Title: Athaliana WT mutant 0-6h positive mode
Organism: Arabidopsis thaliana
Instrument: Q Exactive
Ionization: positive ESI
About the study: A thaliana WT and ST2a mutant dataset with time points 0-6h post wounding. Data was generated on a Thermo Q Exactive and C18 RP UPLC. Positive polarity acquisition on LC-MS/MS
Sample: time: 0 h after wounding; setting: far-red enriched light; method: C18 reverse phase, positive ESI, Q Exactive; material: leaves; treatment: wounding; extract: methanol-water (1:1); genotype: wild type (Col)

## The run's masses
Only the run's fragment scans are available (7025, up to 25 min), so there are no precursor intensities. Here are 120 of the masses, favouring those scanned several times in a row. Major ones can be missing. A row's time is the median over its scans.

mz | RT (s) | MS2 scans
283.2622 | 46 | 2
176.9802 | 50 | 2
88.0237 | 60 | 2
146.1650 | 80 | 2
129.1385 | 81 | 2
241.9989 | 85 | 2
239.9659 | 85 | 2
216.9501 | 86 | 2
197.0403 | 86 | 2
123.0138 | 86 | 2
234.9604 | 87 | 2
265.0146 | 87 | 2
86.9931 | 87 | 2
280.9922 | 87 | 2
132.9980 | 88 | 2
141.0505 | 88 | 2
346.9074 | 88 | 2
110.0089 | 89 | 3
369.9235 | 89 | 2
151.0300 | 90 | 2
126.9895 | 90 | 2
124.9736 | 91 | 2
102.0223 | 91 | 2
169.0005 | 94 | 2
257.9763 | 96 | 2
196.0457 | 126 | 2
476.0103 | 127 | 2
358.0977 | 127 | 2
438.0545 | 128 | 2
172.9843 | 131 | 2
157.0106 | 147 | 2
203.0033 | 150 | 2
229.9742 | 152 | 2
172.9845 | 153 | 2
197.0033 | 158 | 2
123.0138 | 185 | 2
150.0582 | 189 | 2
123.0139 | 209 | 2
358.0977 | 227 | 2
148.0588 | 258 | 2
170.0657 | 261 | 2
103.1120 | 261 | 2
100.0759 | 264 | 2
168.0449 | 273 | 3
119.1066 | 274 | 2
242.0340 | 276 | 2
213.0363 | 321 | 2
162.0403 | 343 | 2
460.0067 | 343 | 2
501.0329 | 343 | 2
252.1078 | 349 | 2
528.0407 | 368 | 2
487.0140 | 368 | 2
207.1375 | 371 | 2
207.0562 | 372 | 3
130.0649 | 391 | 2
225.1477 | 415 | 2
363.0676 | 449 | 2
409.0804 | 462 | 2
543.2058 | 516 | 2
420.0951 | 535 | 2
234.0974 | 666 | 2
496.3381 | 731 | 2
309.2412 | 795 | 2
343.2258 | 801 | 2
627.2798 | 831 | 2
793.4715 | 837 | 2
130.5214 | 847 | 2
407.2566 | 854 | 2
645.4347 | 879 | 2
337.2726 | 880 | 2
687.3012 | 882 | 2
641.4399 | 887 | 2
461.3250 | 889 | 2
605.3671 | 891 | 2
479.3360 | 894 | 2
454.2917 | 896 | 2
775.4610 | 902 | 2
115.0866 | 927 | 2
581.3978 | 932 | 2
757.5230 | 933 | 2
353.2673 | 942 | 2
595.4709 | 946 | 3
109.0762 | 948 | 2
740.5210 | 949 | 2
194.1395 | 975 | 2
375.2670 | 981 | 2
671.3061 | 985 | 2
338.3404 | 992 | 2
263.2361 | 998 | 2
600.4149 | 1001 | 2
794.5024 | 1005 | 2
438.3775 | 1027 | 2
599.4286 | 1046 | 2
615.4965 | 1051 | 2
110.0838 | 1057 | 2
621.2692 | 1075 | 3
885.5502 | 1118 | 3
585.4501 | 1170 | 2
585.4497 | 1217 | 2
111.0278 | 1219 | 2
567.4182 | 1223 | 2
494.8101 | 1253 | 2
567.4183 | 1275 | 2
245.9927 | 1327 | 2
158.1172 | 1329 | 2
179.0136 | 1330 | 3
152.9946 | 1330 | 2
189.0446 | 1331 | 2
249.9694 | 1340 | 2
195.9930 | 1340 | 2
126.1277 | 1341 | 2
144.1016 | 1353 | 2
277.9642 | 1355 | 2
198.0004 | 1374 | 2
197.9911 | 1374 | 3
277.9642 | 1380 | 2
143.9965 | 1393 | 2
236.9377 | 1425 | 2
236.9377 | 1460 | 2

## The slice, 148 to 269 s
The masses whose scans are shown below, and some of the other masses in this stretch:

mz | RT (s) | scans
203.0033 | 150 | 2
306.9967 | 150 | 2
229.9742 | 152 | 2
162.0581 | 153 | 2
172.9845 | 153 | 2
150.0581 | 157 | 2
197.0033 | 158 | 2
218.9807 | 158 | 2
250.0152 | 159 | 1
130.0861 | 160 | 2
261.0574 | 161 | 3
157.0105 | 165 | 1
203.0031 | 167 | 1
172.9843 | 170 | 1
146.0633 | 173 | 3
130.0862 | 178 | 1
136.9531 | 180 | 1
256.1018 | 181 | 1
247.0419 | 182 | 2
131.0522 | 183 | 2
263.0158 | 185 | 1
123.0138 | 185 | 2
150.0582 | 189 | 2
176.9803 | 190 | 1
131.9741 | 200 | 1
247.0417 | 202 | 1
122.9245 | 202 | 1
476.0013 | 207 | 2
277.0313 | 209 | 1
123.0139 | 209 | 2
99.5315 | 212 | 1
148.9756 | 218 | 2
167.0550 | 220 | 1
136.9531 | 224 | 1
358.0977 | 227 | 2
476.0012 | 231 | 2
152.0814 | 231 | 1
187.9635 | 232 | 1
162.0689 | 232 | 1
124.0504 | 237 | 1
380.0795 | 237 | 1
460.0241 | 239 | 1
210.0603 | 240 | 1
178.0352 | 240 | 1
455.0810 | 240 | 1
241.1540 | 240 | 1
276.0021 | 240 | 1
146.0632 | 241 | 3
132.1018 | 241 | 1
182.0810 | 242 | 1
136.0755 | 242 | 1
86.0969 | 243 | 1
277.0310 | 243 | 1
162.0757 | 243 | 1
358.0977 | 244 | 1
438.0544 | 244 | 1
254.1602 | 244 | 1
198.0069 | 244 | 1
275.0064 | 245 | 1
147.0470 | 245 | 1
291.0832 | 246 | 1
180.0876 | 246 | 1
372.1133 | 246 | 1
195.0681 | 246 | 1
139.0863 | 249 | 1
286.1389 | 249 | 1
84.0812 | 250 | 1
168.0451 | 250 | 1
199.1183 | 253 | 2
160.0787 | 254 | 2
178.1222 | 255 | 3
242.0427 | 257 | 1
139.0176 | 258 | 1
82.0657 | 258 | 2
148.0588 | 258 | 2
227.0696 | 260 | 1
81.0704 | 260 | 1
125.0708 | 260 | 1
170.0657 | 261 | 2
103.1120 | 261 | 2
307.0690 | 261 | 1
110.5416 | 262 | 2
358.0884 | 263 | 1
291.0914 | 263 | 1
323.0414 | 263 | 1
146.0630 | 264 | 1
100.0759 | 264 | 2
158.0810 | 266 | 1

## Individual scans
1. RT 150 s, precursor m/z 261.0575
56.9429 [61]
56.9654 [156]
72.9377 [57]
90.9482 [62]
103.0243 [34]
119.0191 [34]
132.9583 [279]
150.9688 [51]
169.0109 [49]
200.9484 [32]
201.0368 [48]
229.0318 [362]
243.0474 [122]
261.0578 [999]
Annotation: Mass differences fit H2O to 243.0474, CH4O to 229.0318, C2H4O2 to 201.0368. Fragment formulas: 243.0474 C8H12NaO7+, 229.0318 C7H10NaO7+. C8H14NaO8+; most likely C8H14O8 as [M+Na]+. No structure assigned.

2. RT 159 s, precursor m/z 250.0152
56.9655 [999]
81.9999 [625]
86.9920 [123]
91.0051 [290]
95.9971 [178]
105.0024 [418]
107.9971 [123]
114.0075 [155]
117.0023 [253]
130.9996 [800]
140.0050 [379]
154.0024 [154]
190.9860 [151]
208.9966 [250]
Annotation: Not annotated.

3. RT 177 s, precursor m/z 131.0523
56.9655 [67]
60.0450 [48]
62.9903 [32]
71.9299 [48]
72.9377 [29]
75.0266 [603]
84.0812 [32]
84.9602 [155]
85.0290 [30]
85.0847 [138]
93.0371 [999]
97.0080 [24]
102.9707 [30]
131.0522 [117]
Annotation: Fragments: 93.0371 C3H9OS+, 75.0266 C3H7S+. Ion formula C6H11OS+; adduct and structure open.

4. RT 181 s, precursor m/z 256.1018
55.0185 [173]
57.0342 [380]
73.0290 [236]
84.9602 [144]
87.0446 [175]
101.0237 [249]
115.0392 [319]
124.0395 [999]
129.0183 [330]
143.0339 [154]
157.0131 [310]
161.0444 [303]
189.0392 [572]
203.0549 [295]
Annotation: Peaks explained: 189.0392 C7H9O6+, 129.0183 C5H5O4+, 115.0392 C5H7O3+, 57.0342 C3H5O+. Ion formula C8H18NO8+; adduct and structure open.

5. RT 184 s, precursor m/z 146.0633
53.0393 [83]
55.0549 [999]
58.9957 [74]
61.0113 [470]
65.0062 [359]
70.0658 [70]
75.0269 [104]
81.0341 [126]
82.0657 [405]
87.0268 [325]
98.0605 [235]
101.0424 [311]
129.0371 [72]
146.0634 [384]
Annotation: Mass differences fit CH3NO to 101.0424, CH4S to 98.0605. Fragments: 101.0424 C5H9S+, 87.0268 C4H7S+, 82.0657 C5H8N+, 65.0062 CH5OS+, 61.0113 C2H5S+, 55.0549 C4H7+. Tentatively 5-methylsulfinylpentyl nitrile, C[S+]([O-])CCCCC#N (C6H11NOS, [M+H]+). Class: Sulfoxides.
Candidates for C6H11NOS [M+H]+, with the chance of each:
- 5-methylsulfinylpentyl nitrile, C[S+]([O-])CCCCC#N, p=0.66
- not listed, p=0.34

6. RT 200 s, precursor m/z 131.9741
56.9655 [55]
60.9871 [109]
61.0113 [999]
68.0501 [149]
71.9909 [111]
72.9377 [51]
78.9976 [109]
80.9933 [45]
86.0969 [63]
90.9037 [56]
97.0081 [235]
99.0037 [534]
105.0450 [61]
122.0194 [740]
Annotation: No annotation.

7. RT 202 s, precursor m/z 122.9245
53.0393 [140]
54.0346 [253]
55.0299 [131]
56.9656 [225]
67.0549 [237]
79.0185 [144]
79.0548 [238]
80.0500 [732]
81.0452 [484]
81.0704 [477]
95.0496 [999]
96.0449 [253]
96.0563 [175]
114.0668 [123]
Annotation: Not annotated.

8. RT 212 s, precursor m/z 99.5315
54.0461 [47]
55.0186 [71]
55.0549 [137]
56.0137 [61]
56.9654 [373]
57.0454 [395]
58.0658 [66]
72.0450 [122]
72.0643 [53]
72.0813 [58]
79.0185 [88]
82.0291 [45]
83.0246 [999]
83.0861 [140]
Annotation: Unassigned.

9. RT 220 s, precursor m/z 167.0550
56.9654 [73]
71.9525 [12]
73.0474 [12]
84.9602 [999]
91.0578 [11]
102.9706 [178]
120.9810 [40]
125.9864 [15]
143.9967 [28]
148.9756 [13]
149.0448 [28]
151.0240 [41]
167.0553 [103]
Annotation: C6H7N4O2+; most likely C6H6N4O2 as [M+H]+. No structure assigned. Much of the strong signal is not assigned to this ion.

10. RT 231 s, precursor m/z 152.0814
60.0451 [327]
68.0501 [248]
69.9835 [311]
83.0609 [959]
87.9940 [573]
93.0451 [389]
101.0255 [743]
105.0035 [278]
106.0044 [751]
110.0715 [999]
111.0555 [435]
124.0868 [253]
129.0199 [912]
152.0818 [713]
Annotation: Mass differences fit CO to 124.0868, C2H2O to 110.0715. Fragment formulas: 124.0868 C6H10N3+, 111.0555 C5H7N2O+, 110.0715 C5H8N3+, 93.0451 C5H5N2+, 83.0609 C4H7N2+, 60.0451 C2H6NO+. Ion formula probably C7H10N3O+.

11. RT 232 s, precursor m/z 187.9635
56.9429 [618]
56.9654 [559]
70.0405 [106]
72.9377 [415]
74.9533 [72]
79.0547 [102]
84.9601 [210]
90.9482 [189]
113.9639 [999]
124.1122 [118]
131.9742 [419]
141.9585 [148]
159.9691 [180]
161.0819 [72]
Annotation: Likely inorganic or metal-containing ion.

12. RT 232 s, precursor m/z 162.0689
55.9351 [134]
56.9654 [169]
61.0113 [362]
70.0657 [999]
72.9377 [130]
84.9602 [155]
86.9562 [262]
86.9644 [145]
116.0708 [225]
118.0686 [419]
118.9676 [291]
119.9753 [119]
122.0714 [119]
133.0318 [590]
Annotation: By mass alone: 70.0657 C4H8N+. Possible markers: 70.0657 (proline immonium).

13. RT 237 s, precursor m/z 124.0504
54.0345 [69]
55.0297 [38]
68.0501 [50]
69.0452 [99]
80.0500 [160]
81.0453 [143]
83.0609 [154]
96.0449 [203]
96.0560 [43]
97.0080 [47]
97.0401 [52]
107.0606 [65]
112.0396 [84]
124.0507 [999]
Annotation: Mass differences fit HCN to 97.0401, CO to 96.0560, HNCO to 81.0453. Ion formula probably C5H6N3O+. The call may need more than this one scan.

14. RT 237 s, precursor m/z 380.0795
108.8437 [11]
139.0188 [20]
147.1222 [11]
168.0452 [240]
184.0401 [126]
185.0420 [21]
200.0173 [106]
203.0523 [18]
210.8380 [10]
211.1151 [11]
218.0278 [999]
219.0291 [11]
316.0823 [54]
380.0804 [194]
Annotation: C12H23NNaO7S2+; most likely C12H23NO7S2 as [M+Na]+. No structure assigned. Class: Organooxygen compounds.
Candidates for C12H23NO7S2 [M+Na]+, with the chance of each:
- CS(=O)CCCCC(=NO)SC1OC(CO)C(O)C(O)C1O, p=0.47
- not listed, p=0.53

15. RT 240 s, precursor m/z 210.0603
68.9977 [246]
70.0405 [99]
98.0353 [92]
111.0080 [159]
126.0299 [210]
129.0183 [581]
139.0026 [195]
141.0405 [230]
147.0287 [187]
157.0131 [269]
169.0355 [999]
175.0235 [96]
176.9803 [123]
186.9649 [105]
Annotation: Assigned ions: 169.0355 C4H9O7+, 157.0131 C6H5O5+, 129.0183 C5H5O4+, 68.9977 C3HO2+. Ion formula C6H12NO7+; adduct and structure open.

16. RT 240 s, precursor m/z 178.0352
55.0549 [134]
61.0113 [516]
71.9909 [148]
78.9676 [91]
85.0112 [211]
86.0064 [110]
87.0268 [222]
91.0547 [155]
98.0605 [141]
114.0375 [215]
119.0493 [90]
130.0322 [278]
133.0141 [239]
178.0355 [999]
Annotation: Fragments: 133.0141 C5H9S2+, 130.0322 C5H8NOS+, 61.0113 C2H5S+. Ion formula C6H12NOS2+; adduct and structure open.
Candidates for C6H11NOS2 [M+H]+, with the chance of each:
- sulforaphane, C[S+]([O-])CCCCN=C=S, p=0.12
- not listed, p=0.88

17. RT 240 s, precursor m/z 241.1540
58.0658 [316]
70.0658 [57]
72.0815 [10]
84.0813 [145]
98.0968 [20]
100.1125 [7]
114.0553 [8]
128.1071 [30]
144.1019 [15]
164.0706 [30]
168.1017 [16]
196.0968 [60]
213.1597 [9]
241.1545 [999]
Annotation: Assigned product ions: 196.0968 C10H14NO3+, 84.0813 C5H10N+, 70.0658 C4H8N+, 58.0658 C3H8N+. Ion formula C12H21N2O3+; adduct and structure open. Class: Carboxylic acids and derivatives.

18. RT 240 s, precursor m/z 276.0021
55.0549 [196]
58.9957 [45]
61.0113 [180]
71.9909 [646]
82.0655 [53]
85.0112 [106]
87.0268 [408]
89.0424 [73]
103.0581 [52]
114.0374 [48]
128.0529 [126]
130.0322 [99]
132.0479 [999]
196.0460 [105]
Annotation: Fragment formulas: 132.0479 C5H10NOS+, 87.0268 C4H7S+, 71.9909 C2H2NS+. C6H14NO5S3+; most likely C6H13NO5S3 as [M+H]+. No structure assigned.
Candidates for C6H13NO5S3 [M+H]+, with the chance of each:
- (5-methylsulfinylpentanethioylamino) hydrogen sulfate, CS(=O)CCCCC(S)=NOS(=O)(=O)O, p=0.34
- not listed, p=0.66

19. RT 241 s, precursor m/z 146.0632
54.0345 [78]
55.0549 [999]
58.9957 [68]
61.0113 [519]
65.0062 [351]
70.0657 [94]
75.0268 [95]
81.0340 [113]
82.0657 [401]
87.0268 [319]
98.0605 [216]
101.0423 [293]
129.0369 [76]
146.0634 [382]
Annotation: Fragment formulas: 61.0113 C2H5S+, 55.0549 C4H7+. Ion formula C6H12NOS+; adduct and structure open. Class: Sulfoxides.

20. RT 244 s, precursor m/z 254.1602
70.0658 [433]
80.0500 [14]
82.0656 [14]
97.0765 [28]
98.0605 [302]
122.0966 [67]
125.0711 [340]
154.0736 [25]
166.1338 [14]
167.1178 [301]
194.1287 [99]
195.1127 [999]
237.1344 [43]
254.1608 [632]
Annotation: Peaks explained: 195.1127 C10H15N2O2+, 70.0658 C4H8N+. C11H20N5O2+; most likely C11H19N5O2 as [M+H]+. No structure assigned.
Candidates for C11H19N5O2 [M+H]+, with the chance of each:
- Verpacamide A, NC(N)=NCCCC1NC(=O)C2CCCN2C1=O, p=0.51
- not listed, p=0.49

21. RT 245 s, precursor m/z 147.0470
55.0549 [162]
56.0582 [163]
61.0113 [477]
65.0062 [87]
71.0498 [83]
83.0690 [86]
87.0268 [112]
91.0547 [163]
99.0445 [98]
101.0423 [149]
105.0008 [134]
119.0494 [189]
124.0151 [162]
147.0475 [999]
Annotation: Mass differences fit C3H6 to 105.0008, CH2O2 to 101.0423, CH4S to 99.0445, C2H4O2 to 87.0268. Peaks explained: 105.0008 C3H5O2S+, 101.0423 C5H9S+, 99.0445 C5H7O2+, 87.0268 C4H7S+, 61.0113 C2H5S+, 55.0549 C4H7+. Ion formula probably C6H11O2S+.
Candidates for C6H10O2S [M+H]+, with the chance of each:
- 5-(methylsulfanylmethyl)oxolan-2-one, CSCC1CCC(=O)O1, p=0.09
- 5-methyl-4-methylsulfanyloxolan-2-one, CSC1CC(=O)OC1C, p=0.04
- not listed, p=0.87

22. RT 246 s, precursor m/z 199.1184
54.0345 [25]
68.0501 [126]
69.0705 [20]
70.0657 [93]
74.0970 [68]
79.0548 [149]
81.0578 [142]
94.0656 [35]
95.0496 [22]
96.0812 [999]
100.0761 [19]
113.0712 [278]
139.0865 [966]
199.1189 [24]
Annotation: Assigned product ions: 139.0865 C7H11N2O+, 113.0712 C5H9N2O+, 96.0812 C6H10N+, 79.0548 C6H7+, 70.0657 C4H8N+, 68.0501 C4H6N+. C8H15N4O2+; most likely C8H14N4O2 as [M+H]+. No structure assigned.
Candidates for C8H14N4O2 [M+H]+, with the chance of each:
- CC1NC(=O)NC2NC(=O)NC(C)C12, p=0.11
- not listed, p=0.89

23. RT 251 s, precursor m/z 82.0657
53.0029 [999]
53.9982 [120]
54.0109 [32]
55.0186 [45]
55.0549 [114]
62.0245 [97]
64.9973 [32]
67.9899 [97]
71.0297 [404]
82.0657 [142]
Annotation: Mass differences fit HCN to 55.0549. By mass alone: 55.0549 C4H7+.

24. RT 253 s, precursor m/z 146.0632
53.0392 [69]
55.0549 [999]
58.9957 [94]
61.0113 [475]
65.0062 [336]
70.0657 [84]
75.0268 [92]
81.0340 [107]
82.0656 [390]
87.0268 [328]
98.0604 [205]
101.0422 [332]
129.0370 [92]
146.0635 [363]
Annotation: Peaks explained: 82.0656 C5H8N+, 61.0113 C2H5S+, 55.0549 C4H7+. Ion formula C6H12NOS+; adduct and structure open.

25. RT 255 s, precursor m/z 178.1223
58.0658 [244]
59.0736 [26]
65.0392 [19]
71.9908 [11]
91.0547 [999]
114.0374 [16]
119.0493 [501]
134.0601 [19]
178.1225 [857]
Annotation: Fragment formulas: 119.0493 C8H7O+, 91.0547 C7H7+, 58.0658 C3H8N+. Ion formula C11H16NO+; adduct and structure open.
Candidates for C11H16NO [M]+, with the chance of each:
- trimethyl-(2-oxo-1-phenylethyl)azanium, C[N+](C)(C)C(C=O)c1ccccc1, p=0.09
- (4-formylphenyl)methyl-trimethylazanium, C[N+](C)(C)Cc1ccc(C=O)cc1, p=0.09
- trimethyl(phenacyl)azanium, C[N+](C)(C)CC(=O)c1ccccc1, p=0.07
- not listed, p=0.75

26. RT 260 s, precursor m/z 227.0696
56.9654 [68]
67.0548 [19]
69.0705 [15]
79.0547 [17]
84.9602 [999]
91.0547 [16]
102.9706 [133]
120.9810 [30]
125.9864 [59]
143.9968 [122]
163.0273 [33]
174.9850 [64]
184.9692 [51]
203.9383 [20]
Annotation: Likely calcium adduct ion: CaC8H15N2O3+.

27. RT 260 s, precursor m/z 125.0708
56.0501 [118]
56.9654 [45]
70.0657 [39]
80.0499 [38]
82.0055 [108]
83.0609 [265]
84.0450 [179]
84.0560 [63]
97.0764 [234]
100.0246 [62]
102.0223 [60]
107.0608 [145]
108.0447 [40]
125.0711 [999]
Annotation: Assigned ions: 97.0764 C5H9N2+, 84.0450 C4H6NO+, 83.0609 C4H7N2+. Ion formula C6H9N2O+; adduct and structure open.

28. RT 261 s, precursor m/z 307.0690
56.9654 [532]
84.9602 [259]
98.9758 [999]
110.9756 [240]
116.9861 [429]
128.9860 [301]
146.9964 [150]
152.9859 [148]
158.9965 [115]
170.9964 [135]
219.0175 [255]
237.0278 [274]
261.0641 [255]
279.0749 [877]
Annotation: Likely calcium adduct ion: CaC10H19O8+.

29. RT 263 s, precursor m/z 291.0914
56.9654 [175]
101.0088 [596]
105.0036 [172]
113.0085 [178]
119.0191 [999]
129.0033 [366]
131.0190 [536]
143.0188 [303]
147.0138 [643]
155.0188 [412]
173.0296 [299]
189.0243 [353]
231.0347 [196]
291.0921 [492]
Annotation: Not annotated.

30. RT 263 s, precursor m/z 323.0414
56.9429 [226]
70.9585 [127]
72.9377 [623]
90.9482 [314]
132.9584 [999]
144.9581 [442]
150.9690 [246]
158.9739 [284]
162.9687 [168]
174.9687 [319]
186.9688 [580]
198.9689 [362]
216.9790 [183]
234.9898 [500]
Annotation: Likely inorganic or metal-containing ion.

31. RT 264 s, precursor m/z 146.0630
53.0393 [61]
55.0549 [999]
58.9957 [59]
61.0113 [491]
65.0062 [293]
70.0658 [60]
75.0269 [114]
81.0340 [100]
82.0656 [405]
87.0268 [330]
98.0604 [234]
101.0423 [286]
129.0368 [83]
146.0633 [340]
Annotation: Fragments: 82.0656 C5H8N+, 61.0113 C2H5S+, 55.0549 C4H7+. Ion formula C6H12NOS+; adduct and structure open. Class: Sulfoxides.

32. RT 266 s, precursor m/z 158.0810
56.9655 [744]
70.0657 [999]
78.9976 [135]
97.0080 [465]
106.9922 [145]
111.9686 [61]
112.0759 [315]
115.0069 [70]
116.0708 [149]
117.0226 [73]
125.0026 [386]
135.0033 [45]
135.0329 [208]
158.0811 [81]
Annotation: Mass differences fit C2H2O to 116.0708, CH2O2 to 112.0759. Fragment formulas: 116.0708 C5H10NO2+, 112.0759 C6H10NO+, 70.0657 C4H8N+. Likely N-acetylproline, CC(=O)N1CCCC1C(=O)O (C7H11NO3, [M+H]+). Much of the strong signal is not assigned to this ion.

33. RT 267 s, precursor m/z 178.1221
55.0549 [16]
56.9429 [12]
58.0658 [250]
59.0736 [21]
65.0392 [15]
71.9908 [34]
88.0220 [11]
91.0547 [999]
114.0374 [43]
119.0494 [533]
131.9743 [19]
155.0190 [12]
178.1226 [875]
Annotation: Assigned ions: 119.0494 C8H7O+, 91.0547 C7H7+, 58.0658 C3H8N+. Ion formula C11H16NO+; adduct and structure open.
Candidates for C11H16NO [M]+, with the chance of each:
- trimethyl-(2-oxo-1-phenylethyl)azanium, C[N+](C)(C)C(C=O)c1ccccc1, p=0.09
- (4-formylphenyl)methyl-trimethylazanium, C[N+](C)(C)Cc1ccc(C=O)cc1, p=0.09
- trimethyl(phenacyl)azanium, C[N+](C)(C)CC(=O)c1ccccc1, p=0.07
- not listed, p=0.75

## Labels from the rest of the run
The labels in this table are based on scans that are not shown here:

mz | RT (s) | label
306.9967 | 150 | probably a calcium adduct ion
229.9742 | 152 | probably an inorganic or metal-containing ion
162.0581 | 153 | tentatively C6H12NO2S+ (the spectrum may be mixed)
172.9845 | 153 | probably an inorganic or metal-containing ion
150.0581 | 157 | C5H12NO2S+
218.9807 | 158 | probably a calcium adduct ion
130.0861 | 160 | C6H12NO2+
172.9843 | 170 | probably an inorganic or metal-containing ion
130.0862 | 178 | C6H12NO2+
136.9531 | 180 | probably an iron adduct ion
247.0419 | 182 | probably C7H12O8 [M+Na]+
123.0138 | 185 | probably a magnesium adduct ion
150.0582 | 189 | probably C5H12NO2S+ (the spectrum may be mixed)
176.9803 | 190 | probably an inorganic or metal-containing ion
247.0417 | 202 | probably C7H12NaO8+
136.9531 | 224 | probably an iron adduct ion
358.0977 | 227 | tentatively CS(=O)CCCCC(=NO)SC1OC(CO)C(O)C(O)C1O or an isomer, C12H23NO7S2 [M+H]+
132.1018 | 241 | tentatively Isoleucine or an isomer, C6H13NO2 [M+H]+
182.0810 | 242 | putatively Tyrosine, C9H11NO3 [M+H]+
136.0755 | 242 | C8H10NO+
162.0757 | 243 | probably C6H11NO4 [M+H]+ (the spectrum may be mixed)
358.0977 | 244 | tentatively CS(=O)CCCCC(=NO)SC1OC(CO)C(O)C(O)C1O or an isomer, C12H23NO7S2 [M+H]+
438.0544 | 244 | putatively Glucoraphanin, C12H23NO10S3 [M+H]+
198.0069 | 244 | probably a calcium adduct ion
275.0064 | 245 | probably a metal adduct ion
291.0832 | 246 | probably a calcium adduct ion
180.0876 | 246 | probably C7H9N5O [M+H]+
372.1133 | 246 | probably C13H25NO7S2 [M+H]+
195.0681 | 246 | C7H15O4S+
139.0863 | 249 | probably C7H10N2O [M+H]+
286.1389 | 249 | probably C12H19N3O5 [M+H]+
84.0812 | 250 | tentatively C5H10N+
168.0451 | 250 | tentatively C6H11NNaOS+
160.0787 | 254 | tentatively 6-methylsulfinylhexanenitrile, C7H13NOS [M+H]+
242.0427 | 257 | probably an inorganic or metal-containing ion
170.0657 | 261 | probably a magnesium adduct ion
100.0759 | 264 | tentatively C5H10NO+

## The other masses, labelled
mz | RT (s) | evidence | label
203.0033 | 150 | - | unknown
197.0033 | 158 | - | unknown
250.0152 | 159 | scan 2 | unknown
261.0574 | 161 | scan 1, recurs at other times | probably C8H14O8 [M+Na]+ (perhaps background, or a peak's tail)
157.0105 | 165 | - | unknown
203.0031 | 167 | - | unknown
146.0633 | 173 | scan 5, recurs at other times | tentatively 5-methylsulfinylpentyl nitrile, C6H11NOS [M+H]+ (perhaps background, or a peak's tail)
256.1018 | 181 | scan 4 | C8H18NO8+
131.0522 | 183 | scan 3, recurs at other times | C6H11OS+ (perhaps background, or a peak's tail)
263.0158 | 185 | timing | probably [M+K]+ of the molecule that gives 247.0419 (C7H12O8)
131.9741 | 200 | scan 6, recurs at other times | unknown (perhaps background, or a peak's tail)
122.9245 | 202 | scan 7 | unknown
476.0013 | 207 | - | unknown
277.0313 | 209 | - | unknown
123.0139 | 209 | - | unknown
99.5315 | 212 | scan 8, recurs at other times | unknown (perhaps background, or a peak's tail)
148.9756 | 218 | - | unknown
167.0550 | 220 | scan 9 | probably C6H6N4O2 [M+H]+ (the spectrum may be mixed)
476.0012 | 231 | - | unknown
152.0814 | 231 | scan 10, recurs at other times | tentatively C7H10N3O+ (perhaps background, or a peak's tail)
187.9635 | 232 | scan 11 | probably an inorganic or metal-containing ion
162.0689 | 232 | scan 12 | unknown
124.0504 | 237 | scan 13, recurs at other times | tentatively C5H6N3O+ (perhaps background, or a peak's tail)
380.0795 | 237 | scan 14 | probably C12H23NO7S2 [M+Na]+
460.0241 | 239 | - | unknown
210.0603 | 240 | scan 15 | C6H12NO7+
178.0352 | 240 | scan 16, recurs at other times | C6H12NOS2+ (perhaps background, or a peak's tail)
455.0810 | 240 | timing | probably [M+NH4]+ of the molecule that gives 438.0544 (putatively Glucoraphanin)
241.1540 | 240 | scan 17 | C12H21N2O3+
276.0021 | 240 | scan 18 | probably C6H13NO5S3 [M+H]+
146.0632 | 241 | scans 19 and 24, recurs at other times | C6H12NOS+ (perhaps background, or a peak's tail)
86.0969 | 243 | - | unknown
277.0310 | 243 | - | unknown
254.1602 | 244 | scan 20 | probably C11H19N5O2 [M+H]+
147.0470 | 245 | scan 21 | tentatively C6H11O2S+
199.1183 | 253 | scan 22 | probably C8H14N4O2 [M+H]+
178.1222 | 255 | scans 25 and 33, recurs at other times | C11H16NO+ (perhaps background, or a peak's tail)
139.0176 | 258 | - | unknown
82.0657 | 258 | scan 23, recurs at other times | unknown (perhaps background, or a peak's tail)
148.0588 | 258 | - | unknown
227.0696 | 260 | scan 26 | probably a calcium adduct ion
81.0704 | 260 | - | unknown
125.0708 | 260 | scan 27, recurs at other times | C6H9N2O+ (perhaps background, or a peak's tail)
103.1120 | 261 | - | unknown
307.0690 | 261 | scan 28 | probably a calcium adduct ion
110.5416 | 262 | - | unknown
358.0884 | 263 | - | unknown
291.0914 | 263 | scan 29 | unknown
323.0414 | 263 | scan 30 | probably an inorganic or metal-containing ion
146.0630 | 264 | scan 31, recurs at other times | C6H12NOS+ (perhaps background, or a peak's tail)
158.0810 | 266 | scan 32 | likely N-acetylproline, C7H11NO3 [M+H]+ (the spectrum may be mixed)

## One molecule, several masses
- At 182 s, 2 masses probably come from one molecule, C7H12O8: 247.0419 [M+Na]+ and 263.0158 [M+K]+.
- At 244 s, 2 masses probably come from one molecule, putatively Glucoraphanin (C12H23NO10S3): 438.0544 [M+H]+ and 455.0810 [M+NH4]+.